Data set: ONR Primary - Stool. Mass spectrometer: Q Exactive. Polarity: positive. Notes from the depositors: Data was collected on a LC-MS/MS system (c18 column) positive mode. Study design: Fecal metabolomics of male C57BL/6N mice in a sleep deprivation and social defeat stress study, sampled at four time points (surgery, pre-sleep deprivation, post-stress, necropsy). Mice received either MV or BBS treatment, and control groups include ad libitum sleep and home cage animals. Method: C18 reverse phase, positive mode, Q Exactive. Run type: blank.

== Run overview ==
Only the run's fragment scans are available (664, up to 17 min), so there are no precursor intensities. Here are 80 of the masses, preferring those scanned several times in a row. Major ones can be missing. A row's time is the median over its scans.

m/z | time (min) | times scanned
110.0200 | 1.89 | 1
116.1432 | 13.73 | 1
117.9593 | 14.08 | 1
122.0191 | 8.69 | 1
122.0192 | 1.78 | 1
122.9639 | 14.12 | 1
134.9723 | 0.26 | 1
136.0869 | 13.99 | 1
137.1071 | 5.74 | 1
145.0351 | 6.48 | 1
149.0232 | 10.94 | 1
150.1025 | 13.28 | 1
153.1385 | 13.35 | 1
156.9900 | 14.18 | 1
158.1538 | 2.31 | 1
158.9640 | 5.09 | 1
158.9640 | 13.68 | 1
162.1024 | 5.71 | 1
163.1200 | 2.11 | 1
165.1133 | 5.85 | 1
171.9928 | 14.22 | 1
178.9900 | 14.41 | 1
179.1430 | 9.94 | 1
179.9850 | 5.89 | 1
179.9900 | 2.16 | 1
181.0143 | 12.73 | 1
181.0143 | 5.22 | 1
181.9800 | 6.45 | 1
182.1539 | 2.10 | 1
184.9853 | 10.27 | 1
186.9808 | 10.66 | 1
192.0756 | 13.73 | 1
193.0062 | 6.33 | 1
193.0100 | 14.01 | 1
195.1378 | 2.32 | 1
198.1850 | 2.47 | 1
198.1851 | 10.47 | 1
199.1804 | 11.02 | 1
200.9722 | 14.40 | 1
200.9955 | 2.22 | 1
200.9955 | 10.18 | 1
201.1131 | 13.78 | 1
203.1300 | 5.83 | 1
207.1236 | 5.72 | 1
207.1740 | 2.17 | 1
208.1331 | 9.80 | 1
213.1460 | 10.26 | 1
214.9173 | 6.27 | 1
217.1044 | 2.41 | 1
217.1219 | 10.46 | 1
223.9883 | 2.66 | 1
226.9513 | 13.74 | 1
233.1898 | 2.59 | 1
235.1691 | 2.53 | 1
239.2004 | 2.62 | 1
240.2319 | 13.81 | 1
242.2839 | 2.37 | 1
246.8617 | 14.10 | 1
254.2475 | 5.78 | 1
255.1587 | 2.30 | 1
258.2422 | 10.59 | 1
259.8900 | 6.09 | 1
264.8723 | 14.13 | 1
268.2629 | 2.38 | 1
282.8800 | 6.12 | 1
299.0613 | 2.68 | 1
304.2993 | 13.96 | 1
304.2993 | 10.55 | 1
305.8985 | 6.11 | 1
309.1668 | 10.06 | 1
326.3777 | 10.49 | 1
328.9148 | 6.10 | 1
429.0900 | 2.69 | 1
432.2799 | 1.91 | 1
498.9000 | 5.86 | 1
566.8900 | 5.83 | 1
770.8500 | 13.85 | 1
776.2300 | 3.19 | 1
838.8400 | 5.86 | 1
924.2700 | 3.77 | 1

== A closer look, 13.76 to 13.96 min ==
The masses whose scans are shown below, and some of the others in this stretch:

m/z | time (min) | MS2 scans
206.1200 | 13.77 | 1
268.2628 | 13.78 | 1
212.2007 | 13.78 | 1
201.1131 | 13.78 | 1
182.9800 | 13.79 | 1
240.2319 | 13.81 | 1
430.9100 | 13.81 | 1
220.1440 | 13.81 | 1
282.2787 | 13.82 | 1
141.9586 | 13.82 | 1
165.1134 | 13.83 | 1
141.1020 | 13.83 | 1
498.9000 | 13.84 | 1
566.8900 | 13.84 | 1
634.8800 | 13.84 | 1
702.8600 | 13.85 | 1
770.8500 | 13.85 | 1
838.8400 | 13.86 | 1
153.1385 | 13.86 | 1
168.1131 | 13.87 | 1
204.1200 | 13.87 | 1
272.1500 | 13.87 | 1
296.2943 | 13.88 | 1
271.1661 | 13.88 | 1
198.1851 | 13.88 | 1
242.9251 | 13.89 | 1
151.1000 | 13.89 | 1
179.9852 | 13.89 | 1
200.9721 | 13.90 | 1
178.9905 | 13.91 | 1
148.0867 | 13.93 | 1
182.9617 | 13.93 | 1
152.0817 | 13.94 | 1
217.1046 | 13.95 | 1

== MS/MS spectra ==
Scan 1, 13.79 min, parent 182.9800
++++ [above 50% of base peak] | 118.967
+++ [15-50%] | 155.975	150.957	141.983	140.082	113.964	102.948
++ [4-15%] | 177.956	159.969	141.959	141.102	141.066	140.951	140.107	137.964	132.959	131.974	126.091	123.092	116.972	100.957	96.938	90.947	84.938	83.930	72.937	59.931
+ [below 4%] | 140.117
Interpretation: Reads as inorganic or metal-containing ion. Estimated probability 0.80.

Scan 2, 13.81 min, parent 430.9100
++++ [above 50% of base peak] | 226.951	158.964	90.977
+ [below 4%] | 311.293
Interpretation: Reads as salt cluster ion. Estimated probability 0.80.

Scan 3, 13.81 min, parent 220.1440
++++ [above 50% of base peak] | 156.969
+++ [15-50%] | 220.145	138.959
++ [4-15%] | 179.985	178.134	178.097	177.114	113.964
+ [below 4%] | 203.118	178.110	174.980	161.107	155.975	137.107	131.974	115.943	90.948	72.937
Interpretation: Ion formula probably C12H18N3O+. This ion alone may not settle the call. Some main peaks are unassigned, so the spectrum may be mixed.

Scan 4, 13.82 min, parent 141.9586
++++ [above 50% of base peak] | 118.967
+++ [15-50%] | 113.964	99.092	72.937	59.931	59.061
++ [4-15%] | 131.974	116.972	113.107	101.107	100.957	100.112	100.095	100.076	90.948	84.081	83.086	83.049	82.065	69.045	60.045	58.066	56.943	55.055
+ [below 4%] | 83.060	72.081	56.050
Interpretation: Reads as inorganic or metal-containing ion. This scan alone may not settle the call. Estimated probability 0.78.

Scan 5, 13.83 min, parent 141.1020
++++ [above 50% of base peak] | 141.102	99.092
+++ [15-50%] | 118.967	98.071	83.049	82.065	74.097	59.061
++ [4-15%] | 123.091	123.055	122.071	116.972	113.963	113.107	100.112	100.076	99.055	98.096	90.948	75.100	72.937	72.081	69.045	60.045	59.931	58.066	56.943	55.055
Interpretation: Mass differences fit CO to 113.107, C2H2O to 99.092. Likely formula C7H12N2O ([M+H]+, ion C7H13N2O+). Estimated probability 0.90.

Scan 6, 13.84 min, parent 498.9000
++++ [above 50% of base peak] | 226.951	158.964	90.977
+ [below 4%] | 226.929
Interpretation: Reads as salt cluster ion. Estimated probability 0.96.

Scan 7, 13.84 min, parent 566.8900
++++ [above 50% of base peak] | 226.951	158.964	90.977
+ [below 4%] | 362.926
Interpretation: Reads as salt cluster ion. Estimated probability 0.80.

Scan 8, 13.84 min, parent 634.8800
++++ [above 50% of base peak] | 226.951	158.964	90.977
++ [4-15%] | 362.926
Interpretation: Reads as salt cluster ion. Estimated probability 0.80.

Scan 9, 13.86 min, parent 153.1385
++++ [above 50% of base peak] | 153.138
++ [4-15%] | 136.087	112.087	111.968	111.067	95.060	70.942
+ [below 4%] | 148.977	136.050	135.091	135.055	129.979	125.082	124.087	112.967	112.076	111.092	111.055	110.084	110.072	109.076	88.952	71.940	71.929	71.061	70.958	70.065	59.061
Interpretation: Mass differences fit C3H6 to 111.092. Composition C9H17N2+; not identified further. This scan alone may not settle the call.

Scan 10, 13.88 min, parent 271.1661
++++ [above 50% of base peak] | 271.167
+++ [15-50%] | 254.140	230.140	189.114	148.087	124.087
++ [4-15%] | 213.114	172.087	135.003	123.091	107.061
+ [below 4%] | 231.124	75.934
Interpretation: Mass differences fit NH3 to 254.140. Ion formula probably C14H19N6+. Estimated probability 0.58.

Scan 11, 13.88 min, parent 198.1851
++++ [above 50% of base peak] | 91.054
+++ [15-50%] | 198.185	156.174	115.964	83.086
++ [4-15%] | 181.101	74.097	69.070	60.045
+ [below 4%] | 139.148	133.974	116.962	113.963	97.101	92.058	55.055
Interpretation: Mass differences fit C2H2O to 156.174. Likely formula C12H23NO ([M+H]+, ion C12H24NO+). Estimated probability 0.84.

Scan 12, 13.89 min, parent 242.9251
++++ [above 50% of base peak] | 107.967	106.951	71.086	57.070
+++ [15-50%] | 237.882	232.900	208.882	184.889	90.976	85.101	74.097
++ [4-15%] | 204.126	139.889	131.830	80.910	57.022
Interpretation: Reads as inorganic or metal-containing ion. Estimated probability 0.80.

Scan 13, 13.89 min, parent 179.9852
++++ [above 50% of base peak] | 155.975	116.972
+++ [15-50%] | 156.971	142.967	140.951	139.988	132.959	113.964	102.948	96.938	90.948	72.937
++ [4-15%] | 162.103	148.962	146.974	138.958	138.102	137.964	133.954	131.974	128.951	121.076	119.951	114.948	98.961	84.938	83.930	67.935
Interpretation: Reads as inorganic or metal-containing ion. Estimated probability 0.80.

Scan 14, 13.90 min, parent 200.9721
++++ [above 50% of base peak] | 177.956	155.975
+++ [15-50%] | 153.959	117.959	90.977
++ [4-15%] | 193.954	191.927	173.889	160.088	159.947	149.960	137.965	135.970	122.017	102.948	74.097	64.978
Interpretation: Reads as inorganic or metal-containing ion. Estimated probability 0.80.

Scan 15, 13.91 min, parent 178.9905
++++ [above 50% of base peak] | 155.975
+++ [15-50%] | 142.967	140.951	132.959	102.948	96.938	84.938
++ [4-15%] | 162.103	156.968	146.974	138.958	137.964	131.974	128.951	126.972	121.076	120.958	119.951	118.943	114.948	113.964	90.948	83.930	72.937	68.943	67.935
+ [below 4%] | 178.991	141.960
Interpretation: Reads as inorganic or metal-containing ion. Estimated probability 0.80.

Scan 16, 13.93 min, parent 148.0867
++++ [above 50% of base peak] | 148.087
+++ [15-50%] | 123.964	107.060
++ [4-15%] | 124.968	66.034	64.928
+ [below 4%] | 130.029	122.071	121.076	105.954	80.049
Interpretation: Composition C8H10N3+; not identified further.

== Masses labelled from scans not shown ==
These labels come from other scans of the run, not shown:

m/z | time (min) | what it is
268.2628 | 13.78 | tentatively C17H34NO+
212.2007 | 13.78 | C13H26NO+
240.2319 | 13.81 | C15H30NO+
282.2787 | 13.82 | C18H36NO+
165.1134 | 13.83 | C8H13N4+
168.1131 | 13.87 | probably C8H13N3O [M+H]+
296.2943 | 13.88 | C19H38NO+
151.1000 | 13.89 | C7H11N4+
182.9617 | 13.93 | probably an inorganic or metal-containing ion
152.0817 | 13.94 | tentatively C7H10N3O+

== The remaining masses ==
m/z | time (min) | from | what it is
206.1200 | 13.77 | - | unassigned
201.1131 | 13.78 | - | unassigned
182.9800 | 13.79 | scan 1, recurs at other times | probably an inorganic or metal-containing ion (perhaps background, or a peak's tail)
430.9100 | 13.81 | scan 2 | probably a salt cluster ion
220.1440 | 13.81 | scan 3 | tentatively C12H18N3O+ (the spectrum may be mixed)
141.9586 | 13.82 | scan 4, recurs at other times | probably an inorganic or metal-containing ion (perhaps background, or a peak's tail)
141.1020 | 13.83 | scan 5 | probably C7H12N2O [M+H]+
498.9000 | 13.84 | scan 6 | probably a salt cluster ion
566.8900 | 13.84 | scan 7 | probably a salt cluster ion
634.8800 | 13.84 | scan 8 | probably a salt cluster ion
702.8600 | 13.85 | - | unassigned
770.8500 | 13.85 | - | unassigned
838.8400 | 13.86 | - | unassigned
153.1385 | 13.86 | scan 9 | probably C9H17N2+
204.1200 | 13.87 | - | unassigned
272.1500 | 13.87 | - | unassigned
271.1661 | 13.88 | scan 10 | tentatively C14H19N6+
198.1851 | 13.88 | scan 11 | probably C12H23NO [M+H]+
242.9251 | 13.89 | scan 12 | probably an inorganic or metal-containing ion
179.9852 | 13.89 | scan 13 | probably an inorganic or metal-containing ion
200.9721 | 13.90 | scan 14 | probably an inorganic or metal-containing ion
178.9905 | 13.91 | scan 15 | probably an inorganic or metal-containing ion
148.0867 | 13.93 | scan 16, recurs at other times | probably C8H10N3+ (perhaps background, or a peak's tail)
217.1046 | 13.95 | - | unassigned